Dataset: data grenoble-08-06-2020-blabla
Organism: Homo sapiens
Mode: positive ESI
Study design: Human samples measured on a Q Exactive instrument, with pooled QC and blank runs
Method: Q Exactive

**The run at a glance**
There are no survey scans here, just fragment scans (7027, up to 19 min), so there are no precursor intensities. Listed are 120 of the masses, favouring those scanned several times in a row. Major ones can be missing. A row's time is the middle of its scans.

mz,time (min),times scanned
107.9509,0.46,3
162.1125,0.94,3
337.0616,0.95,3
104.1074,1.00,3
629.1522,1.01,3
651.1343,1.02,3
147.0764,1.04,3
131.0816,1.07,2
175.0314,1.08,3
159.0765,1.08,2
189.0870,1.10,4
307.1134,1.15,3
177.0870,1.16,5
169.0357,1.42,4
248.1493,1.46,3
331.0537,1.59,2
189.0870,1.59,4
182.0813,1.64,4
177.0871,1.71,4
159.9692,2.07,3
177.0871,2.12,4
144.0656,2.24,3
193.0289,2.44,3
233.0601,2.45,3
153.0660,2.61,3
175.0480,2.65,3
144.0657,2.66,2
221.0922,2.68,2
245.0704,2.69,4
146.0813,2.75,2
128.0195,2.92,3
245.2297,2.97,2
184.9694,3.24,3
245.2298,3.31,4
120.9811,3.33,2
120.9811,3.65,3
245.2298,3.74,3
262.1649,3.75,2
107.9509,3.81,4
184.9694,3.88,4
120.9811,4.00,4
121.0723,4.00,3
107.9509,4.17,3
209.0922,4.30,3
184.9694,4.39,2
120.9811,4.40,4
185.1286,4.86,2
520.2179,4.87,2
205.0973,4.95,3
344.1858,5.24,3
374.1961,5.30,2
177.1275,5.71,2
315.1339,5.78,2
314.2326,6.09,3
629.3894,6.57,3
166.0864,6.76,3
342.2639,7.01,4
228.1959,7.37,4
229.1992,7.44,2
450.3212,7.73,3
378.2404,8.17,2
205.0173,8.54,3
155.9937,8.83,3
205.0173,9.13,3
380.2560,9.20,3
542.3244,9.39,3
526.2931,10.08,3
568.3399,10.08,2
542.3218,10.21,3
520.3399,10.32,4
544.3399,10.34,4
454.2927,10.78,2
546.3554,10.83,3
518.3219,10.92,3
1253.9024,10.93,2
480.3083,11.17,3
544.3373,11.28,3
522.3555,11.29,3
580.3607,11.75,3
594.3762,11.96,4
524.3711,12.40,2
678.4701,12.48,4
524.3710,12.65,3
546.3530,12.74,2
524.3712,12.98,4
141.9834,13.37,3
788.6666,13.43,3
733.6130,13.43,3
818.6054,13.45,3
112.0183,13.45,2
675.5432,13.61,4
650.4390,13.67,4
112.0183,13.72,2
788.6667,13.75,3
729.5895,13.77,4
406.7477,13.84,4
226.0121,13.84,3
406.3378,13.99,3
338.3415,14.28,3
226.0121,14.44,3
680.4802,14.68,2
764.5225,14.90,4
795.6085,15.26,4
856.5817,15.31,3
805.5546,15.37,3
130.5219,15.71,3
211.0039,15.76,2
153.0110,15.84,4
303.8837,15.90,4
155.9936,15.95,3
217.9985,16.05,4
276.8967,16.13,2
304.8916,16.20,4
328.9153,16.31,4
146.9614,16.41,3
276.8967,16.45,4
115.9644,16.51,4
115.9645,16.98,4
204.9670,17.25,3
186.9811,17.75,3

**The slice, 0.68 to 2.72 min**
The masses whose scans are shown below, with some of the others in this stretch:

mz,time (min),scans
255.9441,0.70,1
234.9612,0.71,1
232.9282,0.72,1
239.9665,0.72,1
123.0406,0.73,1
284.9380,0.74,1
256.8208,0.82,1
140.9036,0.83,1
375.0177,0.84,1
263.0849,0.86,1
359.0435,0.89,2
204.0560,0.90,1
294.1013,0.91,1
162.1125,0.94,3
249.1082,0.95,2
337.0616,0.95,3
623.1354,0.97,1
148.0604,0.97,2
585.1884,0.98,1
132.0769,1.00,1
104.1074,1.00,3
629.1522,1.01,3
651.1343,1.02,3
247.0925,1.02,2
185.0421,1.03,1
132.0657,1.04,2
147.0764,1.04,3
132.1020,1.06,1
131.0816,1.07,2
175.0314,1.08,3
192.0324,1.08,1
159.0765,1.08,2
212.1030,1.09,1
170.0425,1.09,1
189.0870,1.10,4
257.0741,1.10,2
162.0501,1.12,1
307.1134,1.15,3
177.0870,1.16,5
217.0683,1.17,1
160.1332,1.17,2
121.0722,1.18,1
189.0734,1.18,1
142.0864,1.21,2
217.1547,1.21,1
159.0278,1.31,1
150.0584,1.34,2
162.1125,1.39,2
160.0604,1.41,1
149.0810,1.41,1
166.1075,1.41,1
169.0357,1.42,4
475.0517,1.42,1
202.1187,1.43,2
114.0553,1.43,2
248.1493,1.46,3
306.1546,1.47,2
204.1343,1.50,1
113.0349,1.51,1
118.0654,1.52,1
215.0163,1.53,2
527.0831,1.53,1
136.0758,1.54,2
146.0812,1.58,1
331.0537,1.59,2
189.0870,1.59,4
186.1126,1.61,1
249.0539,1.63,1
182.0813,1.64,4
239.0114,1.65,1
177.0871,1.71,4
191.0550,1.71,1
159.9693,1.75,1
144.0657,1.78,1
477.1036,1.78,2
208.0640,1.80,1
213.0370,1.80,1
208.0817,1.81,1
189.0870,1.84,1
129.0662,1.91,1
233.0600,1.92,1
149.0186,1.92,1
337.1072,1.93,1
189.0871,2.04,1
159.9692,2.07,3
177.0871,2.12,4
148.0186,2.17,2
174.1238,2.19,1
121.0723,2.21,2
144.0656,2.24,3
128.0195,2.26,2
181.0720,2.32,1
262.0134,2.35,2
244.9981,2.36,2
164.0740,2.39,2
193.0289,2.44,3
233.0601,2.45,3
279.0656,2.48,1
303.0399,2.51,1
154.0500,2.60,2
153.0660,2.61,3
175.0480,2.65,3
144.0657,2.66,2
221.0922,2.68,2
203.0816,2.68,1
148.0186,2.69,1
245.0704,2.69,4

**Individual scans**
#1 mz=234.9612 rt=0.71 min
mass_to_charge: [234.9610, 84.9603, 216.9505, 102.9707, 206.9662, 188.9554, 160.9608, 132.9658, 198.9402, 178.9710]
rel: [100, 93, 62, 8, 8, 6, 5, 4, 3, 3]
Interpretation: Likely inorganic or metal-containing ion. Confidence 0.80.

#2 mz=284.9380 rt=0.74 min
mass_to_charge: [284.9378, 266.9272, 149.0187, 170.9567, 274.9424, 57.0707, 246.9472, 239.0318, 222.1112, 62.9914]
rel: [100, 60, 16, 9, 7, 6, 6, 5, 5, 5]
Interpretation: Likely inorganic or metal-containing ion. Confidence 0.80.

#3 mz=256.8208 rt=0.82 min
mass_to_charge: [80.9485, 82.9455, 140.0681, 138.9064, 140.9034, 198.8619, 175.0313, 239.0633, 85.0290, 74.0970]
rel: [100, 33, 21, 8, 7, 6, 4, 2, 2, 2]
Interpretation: Likely inorganic or metal-containing ion. Confidence 0.80.

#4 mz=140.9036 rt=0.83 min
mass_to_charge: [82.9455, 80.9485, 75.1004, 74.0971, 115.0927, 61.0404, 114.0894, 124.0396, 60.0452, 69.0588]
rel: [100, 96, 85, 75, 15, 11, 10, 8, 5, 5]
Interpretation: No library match. No confident formula.

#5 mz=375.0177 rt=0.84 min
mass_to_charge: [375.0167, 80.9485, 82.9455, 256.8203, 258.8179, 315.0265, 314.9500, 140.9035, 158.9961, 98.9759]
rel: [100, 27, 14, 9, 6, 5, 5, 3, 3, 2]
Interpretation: Likely inorganic or metal-containing ion. Confidence 0.65.

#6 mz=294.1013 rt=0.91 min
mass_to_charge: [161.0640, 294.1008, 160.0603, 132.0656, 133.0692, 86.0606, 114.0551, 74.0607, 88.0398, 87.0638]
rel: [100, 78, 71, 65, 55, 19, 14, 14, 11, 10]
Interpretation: The ion is C10H17N2O8+. Confidence 0.97. Likely class: Carboxylic acids and derivatives. What was isolated is the M+1 isotope of that ion.

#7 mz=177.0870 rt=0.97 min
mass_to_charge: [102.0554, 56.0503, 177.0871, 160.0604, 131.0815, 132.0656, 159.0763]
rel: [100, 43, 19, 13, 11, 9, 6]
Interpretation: [M+H]+ of C6H12N2O4, probably Ethylenediaminediacetic acid, O=C(O)CNCCNCC(=O)O. Confidence 0.72. Likely class: Carboxylic acids and derivatives.
Chance of each structure for C6H12N2O4 [M+H]+:
  Ethylenediaminediacetic acid, O=C(O)CNCCNCC(=O)O (0.72)
  2-[2-aminoethyl(carboxymethyl)amino]acetic acid, NCCN(CC(=O)O)CC(=O)O (0.11)
  something else (0.17)
Peak assignments:
  56.0503 C3H6N+
  102.0554 C4H8NO2+ (*CCNCC(=O)O)
  131.0815 C5H11N2O2+
  132.0656 C5H10NO3+
  159.0763 C6H11N2O3+
  160.0604 C6H10NO4+
  177.0871 C6H13N2O4+ (precursor)

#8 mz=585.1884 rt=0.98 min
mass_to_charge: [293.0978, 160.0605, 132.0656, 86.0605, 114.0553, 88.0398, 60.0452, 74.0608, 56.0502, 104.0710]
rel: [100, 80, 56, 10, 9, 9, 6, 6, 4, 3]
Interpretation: The ion is C20H33N4O16+. Confidence 0.99. Likely class: Carboxylic acids and derivatives.
Peak assignments:
  56.0502 C3H6N+
  60.0452 C2H6NO+
  74.0608 C3H8NO+
  86.0605 C4H8NO+
  88.0398 C3H6NO2+
  114.0553 C5H8NO2+
  132.0656 C5H10NO3+
  160.0605 C6H10NO4+

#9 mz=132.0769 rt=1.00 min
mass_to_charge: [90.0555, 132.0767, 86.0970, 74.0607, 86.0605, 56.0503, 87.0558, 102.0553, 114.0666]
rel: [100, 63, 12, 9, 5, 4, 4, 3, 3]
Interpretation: [M+H]+ of C4H9N3O2, probably Creatine, CN(CC(=O)O)C(=N)N. Confidence 0.88. Likely class: Carboxylic acids and derivatives.
Chance of each structure for C4H9N3O2 [M+H]+:
  Creatine, CN(CC(=O)O)C(=N)N (0.88)
  something else (0.12)
Peak assignments:
  56.0503 C3H6N+
  74.0607 C3H8NO+
  87.0558 C3H7N2O+
  90.0555 C3H8NO2+
  132.0767 C4H10N3O2+ (precursor)

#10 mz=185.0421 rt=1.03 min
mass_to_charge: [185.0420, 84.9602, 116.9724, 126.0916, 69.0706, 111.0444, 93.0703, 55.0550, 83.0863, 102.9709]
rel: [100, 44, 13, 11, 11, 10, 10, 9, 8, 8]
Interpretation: Ion formula probably C6H10NaO5+. A better scan would help confirm this.

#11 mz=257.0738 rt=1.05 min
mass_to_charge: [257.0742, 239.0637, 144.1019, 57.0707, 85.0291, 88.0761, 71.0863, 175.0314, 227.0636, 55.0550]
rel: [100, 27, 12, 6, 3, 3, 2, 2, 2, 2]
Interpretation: Ion formula probably C8H14N2NaO6+.

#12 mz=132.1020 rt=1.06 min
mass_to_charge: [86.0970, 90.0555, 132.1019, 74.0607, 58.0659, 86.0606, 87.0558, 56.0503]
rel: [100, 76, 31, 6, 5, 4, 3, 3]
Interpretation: Tentatively Leucine, CC(C)CC(N)C(=O)O or a related isomer (C6H13NO2, [M+H]+). Confidence 0.56. Likely class: Carboxylic acids and derivatives.
Peak assignments:
  58.0659 C3H8N+
  74.0607 C3H8NO+
  86.0970 C5H12N+
  90.0555 C3H8NO2+
  132.1019 C6H14NO2+ (precursor)

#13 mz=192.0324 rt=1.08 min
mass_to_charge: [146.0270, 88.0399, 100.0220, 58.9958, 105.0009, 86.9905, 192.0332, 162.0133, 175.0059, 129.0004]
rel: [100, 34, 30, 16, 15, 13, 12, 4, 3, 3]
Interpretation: [M+H]+ of C6H9NO4S; best candidate, uncertain: 2-methyl-1,3-thiazolidine-2,4-dicarboxylic acid, CC1(C(=O)O)NC(C(=O)O)CS1. Confidence 0.50.
Chance of each structure for C6H9NO4S [M+H]+:
  2-methyl-1,3-thiazolidine-2,4-dicarboxylic acid, CC1(C(=O)O)NC(C(=O)O)CS1 (0.50)
  2-(carboxymethyl)-1,3-thiazolidine-4-carboxylic acid, O=C(O)CC1NC(C(=O)O)CS1 (0.08)
  2-methyl-1,3-thiazolidine-2,5-dicarboxylic acid, CC1(C(=O)O)NCC(C(=O)O)S1 (0.05)
  thiomorpholine-3,5-dicarboxylic acid, O=C(O)C1CSCC(C(=O)O)N1 (0.04)
  something else (0.33)
Peak assignments:
  58.9958 C2H3S+
  86.9905 C3H3OS+
  88.0399 C3H6NO2+
  100.0220 C4H6NS+
  105.0009 C3H5O2S+
  146.0270 C5H8NO2S+
  192.0332 C6H10NO4S+ (precursor)

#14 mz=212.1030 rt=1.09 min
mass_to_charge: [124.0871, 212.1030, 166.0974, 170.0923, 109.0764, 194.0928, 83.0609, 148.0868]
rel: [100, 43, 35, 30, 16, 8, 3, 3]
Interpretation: [M+H]+ of C9H13N3O3; best candidate, uncertain: N-Acetyl-1-methyl-histidine, CC(=O)NC(Cc1cn(C)cn1)C(=O)O. Confidence 0.52. Likely class: Carboxylic acids and derivatives.
Chance of each structure for C9H13N3O3 [M+H]+:
  N-Acetyl-1-methyl-histidine, CC(=O)NC(Cc1cn(C)cn1)C(=O)O (0.52)
  N-Acetyl-3-methylhistidine, CC(=O)NC(Cc1cncn1C)C(=O)O (0.05)
  something else (0.43)
Peak assignments:
  109.0764 C6H9N2+
  124.0871 C6H10N3+
  166.0974 C8H12N3O+
  170.0923 C7H12N3O2+
  194.0928 C9H12N3O2+
  212.1030 C9H14N3O3+ (precursor)

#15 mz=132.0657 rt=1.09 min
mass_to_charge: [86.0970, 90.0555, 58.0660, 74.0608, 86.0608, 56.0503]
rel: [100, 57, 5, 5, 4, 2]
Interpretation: The ion is C5H10NO3+. May be an in-source fragment.

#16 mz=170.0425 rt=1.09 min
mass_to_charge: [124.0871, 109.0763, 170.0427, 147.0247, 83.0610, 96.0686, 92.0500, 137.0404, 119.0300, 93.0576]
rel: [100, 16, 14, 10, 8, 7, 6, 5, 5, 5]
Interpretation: Ion formula probably C5H9NNaO4+. Much of the strong signal is not assigned to this ion.

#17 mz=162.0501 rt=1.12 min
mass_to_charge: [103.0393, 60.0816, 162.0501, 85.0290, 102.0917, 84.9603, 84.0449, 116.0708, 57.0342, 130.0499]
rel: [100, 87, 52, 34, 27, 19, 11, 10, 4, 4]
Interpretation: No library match. No confident formula. Fragments with one fitting formula: 84.0449 C4H6NO+.

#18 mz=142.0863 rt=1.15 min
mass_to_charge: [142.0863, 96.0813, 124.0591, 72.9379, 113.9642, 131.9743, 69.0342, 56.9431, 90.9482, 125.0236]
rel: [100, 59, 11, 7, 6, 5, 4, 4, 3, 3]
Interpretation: The ion is C7H12NO2+. A better scan would help confirm this. Confidence 0.95.
Peak assignments:
  69.0342 C4H5O+
  96.0813 C6H10N+
  142.0863 C7H12NO2+ (precursor)

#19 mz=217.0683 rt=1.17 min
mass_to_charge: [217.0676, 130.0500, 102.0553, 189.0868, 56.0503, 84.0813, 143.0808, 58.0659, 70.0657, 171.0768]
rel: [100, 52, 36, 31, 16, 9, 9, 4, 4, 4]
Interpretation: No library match. No confident formula. Fragments with one fitting formula: 171.0768 C7H11N2O3+, 70.0657 C4H8N+.

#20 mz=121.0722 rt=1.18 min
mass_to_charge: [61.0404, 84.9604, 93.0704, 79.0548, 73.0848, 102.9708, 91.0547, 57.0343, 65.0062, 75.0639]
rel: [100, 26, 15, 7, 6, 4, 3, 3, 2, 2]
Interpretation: The ion at 61.0404 would be the monomer if this is a proton-bound dimer. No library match. No confident formula.

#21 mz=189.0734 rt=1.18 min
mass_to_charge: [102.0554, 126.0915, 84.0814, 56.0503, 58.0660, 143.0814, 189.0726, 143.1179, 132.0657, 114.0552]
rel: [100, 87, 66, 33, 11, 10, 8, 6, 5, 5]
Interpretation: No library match. No confident formula. Fragments with one fitting formula: 84.0814 C5H10N+.

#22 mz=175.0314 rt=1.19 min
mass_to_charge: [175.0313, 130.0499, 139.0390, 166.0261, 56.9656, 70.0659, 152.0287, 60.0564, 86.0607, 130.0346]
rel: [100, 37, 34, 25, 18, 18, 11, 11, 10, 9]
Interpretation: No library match. No confident formula. Fragments with one fitting formula: 130.0499 C5H8NO3+.

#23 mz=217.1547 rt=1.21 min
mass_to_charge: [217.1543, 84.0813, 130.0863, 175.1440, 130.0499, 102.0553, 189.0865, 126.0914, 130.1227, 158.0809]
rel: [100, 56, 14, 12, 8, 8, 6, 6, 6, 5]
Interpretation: [M+H]+ of C10H20N2O3; best candidate, uncertain: N2-acetyl,N6,N6-dimethyllysine, CC(=O)NC(CCCCN(C)C)C(=O)O. Confidence 0.66. Likely class: Carboxylic acids and derivatives.
Chance of each structure for C10H20N2O3 [M+H]+:
  N2-acetyl,N6,N6-dimethyllysine, CC(=O)NC(CCCCN(C)C)C(=O)O (0.66)
  something else (0.34)
Peak assignments:
  84.0813 C5H10N+
  102.0553 C4H8NO2+
  126.0914 C7H12NO+
  130.0499 C5H8NO3+
  130.0863 C6H12NO2+
  130.1227 C7H16NO+
  158.0809 C7H12NO3+
  175.1440 C8H19N2O2+
  217.1543 C10H21N2O3+ (precursor)

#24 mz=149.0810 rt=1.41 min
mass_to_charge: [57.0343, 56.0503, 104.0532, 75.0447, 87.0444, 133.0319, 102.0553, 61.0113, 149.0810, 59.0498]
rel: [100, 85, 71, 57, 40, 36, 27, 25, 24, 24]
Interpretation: The ion is C6H13O4+.

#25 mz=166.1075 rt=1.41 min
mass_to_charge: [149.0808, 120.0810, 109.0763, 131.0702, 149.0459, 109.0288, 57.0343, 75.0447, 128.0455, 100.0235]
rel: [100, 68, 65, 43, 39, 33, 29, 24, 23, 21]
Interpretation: The ion is C6H16NO4+.

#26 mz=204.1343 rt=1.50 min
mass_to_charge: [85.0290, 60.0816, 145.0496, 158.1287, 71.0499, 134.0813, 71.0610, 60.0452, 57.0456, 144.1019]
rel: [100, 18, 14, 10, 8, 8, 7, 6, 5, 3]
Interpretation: C8H18N3O3+; most likely C8H17N3O3 as [M+H]+. No structure assigned. Confidence 0.87.
Chance of each structure for C8H17N3O3 [M+H]+:
  CN=C(NC)NCCCC(O)C(=O)O (in silico) (0.19)
  something else (0.81)
Peak assignments:
  57.0456 C2H5N2+
  60.0452 C2H6NO+
  60.0816 C3H10N+
  71.0499 C4H7O+
  71.0610 C3H7N2+
  85.0290 C4H5O2+
  134.0813 C5H12NO3+
  158.1287 C7H16N3O+

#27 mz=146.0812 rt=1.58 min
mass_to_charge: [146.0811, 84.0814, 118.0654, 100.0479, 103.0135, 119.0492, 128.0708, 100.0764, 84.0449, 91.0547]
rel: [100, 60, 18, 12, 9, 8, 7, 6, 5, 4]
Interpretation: The ion is C6H12NO3+. Confidence 0.97.
Peak assignments:
  84.0449 C4H6NO+
  84.0814 C5H10N+
  100.0764 C5H10NO+
  128.0708 C6H10NO2+
  146.0811 C6H12NO3+ (precursor)

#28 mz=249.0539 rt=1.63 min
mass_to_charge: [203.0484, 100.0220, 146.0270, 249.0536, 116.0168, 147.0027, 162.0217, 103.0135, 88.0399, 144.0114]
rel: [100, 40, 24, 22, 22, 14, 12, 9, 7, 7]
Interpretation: C8H13N2O5S+; most likely C8H12N2O5S as [M+H]+. No structure assigned. Confidence 0.98.
Chance of each structure for C8H12N2O5S [M+H]+:
  CC1(C(=O)O)NC(C(=O)NCC(=O)O)CS1 (in silico) (0.17)
  O=C(O)CNC(=O)C1CSCC(C(=O)O)N1 (in silico) (0.03)
  something else (0.80)
Peak assignments:
  88.0399 C3H6NO2+
  100.0220 C4H6NS+
  103.0135 C2H3N2O3+
  116.0168 C4H6NOS+
  144.0114 C5H6NO2S+
  146.0270 C5H8NO2S+
  162.0217 C5H8NO3S+
  203.0484 C7H11N2O3S+
  249.0536 C8H13N2O5S+ (precursor)

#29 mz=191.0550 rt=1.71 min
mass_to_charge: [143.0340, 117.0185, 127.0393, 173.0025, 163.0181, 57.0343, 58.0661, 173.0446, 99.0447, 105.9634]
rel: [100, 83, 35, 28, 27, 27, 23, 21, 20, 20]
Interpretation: The ion is C7H11O6+. Confidence 1.00.
Chance of each structure for C7H10O6 [M+H]+:
  COC1=C(O)C(=O)OC1C(O)CO (0.08)
  2-O-methylascorbic acid, COC1=C(O)C(C(O)CO)OC1=O (0.08)
  something else (0.84)
Peak assignments:
  57.0343 C3H5O+
  99.0447 C5H7O2+
  117.0185 C4H5O4+
  127.0393 C6H7O3+
  143.0340 C6H7O4+
  173.0446 C7H9O5+

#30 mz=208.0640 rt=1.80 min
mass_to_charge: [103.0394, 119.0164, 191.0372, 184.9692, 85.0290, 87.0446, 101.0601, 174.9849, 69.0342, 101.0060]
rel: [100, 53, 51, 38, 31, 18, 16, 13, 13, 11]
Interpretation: The ion is C7H14NO4S+. Confidence 1.00. Likely class: Carboxylic acids and derivatives.
Peak assignments:
  69.0342 C4H5O+
  85.0290 C4H5O2+
  87.0446 C4H7O2+
  101.0060 C4H5OS+
  101.0601 C5H9O2+
  103.0394 C4H7O3+
  119.0164 C4H7O2S+
  191.0372 C7H11O4S+

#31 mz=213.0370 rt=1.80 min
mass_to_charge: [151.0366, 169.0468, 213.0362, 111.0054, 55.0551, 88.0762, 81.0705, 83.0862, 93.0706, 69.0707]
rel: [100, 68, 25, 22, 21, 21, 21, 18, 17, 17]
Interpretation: C7H10NaO6+; most likely C7H10O6 as [M+Na]+. No structure assigned. Confidence 0.96.
Chance of each structure for C7H10O6 [M+Na]+:
  O=C(O)CC(=O)CC(O)CC(=O)O (in silico) (0.11)
  CC(=O)C(C(=O)O)C(O)CC(=O)O (in silico) (0.03)
  5-hydroxy-6-methoxy-3,6-dioxohexanoic acid, COC(=O)C(O)CC(=O)CC(=O)O (0.03)
  something else (0.83)
Peak assignments:
  55.0551 C4H7+
  111.0054 C3H4NaO3+
  151.0366 C6H8NaO3+
  169.0468 C6H10NaO4+
  213.0362 C7H10NaO6+ (precursor)

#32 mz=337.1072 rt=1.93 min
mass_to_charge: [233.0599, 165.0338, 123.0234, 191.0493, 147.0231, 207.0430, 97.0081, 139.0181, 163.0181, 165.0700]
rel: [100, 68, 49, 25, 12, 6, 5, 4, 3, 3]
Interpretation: Formula only (level 4): ion C20H17O5+; adduct uncertain.
Peak assignments:
  233.0599 C16H9O2+

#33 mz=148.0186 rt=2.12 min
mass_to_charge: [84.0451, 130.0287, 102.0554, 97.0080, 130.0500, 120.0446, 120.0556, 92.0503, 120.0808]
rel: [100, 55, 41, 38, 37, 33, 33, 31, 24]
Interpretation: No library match. No confident formula. Fragments with one fitting formula: 84.0451 C4H6NO+.

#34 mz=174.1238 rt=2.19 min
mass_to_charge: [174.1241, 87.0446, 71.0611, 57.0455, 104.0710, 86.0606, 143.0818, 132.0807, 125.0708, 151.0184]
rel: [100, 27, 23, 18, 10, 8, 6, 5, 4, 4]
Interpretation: C7H16N3O2+; most likely C7H15N3O2 as [M+H]+. No structure assigned. Confidence 0.90.
Chance of each structure for C7H15N3O2 [M+H]+:
  CN=C(NC)NCCCC(=O)O (in silico) (0.23)
  something else (0.77)
Peak assignments:
  57.0455 C2H5N2+
  71.0611 C3H7N2+
  86.0606 C4H8NO+
  87.0446 C4H7O2+
  104.0710 C4H10NO2+
  125.0708 C6H9N2O+
  143.0818 C6H11N2O2+
  174.1241 C7H16N3O2+ (precursor)

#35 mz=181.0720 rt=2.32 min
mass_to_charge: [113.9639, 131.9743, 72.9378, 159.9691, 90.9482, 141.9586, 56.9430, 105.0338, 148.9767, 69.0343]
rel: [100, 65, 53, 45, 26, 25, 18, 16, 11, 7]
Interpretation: Ion formula probably C7H9N4O2+. Another ion of the same compound would help confirm this. Much of the strong signal is not assigned to this ion.

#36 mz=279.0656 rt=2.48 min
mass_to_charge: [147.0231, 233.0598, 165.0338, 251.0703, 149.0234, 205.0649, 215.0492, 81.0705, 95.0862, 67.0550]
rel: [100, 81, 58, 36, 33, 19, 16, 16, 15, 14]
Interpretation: Level 4: C17H11O4+.
Peak assignments:
  149.0234 C8H5O3+
  205.0649 C15H9O+
  233.0598 C16H9O2+
  251.0703 C16H11O3+

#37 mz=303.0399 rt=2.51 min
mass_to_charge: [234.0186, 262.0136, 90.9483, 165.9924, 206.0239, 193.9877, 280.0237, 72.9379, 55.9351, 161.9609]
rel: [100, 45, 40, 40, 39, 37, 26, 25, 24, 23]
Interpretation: Probably not a sample metabolite as such: iron adduct ion, FeC10H17NO6+. Confidence 0.83.

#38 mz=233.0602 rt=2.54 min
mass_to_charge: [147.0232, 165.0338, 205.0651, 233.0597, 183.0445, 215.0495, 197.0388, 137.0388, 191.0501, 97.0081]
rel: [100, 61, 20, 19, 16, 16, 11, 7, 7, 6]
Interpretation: The ion is best explained as C16H9O2+.
Peak assignments:
  183.0445 C12H7O2+
  205.0651 C15H9O+
  233.0597 C16H9O2+ (precursor)

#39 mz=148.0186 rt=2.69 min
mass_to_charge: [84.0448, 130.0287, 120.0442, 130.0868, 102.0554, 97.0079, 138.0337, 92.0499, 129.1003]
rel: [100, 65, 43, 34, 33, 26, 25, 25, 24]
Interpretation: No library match. No confident formula.

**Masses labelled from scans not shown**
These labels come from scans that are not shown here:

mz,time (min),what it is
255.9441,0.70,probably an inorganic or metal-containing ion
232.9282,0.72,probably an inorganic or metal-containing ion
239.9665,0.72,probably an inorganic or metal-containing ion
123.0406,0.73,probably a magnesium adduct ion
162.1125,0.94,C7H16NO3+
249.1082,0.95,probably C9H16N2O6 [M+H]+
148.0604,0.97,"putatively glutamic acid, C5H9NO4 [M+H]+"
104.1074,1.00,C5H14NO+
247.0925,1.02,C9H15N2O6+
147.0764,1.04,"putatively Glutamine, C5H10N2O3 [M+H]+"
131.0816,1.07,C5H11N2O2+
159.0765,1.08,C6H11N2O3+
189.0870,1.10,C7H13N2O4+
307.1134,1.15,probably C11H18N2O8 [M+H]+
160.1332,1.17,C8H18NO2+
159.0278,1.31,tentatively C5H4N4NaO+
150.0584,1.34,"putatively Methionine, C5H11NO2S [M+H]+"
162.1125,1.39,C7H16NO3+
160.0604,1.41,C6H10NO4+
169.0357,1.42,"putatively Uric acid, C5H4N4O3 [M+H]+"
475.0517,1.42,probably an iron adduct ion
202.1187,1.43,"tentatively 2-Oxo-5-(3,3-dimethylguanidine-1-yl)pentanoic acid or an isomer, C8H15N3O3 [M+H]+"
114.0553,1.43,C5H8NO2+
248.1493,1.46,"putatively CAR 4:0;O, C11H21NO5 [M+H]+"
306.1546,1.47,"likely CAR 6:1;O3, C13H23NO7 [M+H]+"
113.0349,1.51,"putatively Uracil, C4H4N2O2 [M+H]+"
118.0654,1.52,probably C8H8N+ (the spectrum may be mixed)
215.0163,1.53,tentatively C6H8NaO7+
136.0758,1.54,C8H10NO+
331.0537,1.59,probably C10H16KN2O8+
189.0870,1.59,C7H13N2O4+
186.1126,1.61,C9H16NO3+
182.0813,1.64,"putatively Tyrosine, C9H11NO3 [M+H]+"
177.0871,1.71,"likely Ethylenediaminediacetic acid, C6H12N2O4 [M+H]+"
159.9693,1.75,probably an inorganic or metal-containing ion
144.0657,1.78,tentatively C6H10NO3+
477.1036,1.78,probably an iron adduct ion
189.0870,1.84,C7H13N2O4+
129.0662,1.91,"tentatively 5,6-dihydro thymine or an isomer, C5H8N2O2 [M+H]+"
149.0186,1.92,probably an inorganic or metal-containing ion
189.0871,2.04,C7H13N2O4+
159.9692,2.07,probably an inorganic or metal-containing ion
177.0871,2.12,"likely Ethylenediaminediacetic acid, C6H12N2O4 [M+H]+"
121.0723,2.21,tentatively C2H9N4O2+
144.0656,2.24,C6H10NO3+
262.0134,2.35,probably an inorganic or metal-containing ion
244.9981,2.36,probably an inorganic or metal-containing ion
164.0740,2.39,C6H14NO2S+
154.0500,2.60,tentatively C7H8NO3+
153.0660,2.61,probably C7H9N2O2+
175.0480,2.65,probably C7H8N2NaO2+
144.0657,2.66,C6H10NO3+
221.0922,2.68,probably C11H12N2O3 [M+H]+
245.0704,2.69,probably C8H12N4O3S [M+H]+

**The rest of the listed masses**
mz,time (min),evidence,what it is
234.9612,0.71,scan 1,probably an inorganic or metal-containing ion
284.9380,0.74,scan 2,probably an inorganic or metal-containing ion
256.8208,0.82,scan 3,probably an inorganic or metal-containing ion
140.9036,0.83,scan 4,unlabelled
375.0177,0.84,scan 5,probably an inorganic or metal-containing ion
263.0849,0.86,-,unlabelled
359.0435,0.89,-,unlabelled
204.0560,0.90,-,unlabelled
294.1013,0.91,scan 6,perhaps an isotope peak of C10H17N2O8+
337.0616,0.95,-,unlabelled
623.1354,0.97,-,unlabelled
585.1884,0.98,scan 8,C20H33N4O16+
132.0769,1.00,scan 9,"likely Creatine, C4H9N3O2 [M+H]+"
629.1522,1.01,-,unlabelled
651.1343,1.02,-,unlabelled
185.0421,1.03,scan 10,tentatively C6H10NaO5+
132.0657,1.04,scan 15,probably C5H10NO3+
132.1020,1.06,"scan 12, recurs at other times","tentatively Leucine or an isomer, C6H13NO2 [M+H]+ (perhaps background, or a peak's tail)"
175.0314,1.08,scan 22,unlabelled
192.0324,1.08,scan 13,"tentatively 2-methyl-1,3-thiazolidine-2,4-dicarboxylic acid, C6H9NO4S [M+H]+"
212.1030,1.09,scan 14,"tentatively N-Acetyl-1-methyl-histidine, C9H13N3O3 [M+H]+"
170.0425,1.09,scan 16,tentatively C5H9NNaO4+ (the spectrum may be mixed)
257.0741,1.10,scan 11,tentatively C8H14N2NaO6+
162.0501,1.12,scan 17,unlabelled
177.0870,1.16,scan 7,"likely Ethylenediaminediacetic acid, C6H12N2O4 [M+H]+"
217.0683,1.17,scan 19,unlabelled
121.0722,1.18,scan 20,unlabelled
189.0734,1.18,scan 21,unlabelled
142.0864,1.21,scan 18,probably C7H12NO2+
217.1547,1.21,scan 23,"tentatively N2-acetyl,N6,N6-dimethyllysine, C10H20N2O3 [M+H]+"
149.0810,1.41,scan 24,probably C6H13O4+
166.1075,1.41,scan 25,probably C6H16NO4+
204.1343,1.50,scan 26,probably C8H17N3O3 [M+H]+
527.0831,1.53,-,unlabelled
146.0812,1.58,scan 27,C6H12NO3+
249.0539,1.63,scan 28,probably C8H12N2O5S [M+H]+
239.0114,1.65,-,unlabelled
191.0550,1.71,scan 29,C7H11O6+
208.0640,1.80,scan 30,C7H14NO4S+
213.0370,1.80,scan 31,probably C7H10O6 [M+Na]+
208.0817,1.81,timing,probably [M+NH4]+ of the molecule that gives 213.0370 (C7H10O6)
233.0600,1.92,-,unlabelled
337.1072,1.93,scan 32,C20H17O5+
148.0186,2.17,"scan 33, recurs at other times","unlabelled (perhaps background, or a peak's tail)"
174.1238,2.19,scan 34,probably C7H15N3O2 [M+H]+
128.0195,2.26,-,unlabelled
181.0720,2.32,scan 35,tentatively C7H9N4O2+ (the spectrum may be mixed)
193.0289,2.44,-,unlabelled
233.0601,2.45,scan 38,C16H9O2+
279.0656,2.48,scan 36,C17H11O4+
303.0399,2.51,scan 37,probably an iron adduct ion
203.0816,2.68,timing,probably [M+H-H2O]+ of the molecule that gives 221.0922 (C11H12N2O3)
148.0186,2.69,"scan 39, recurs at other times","unlabelled (perhaps background, or a peak's tail)"

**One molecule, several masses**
- At 1.80 min, 2 masses probably come from one molecule, C7H10O6: 213.0370 [M+Na]+ and 208.0817 [M+NH4]+.
- At 2.68 min, 2 masses probably come from one molecule, C11H12N2O3: 221.0922 [M+H]+ and 203.0816 [M+H-H2O]+.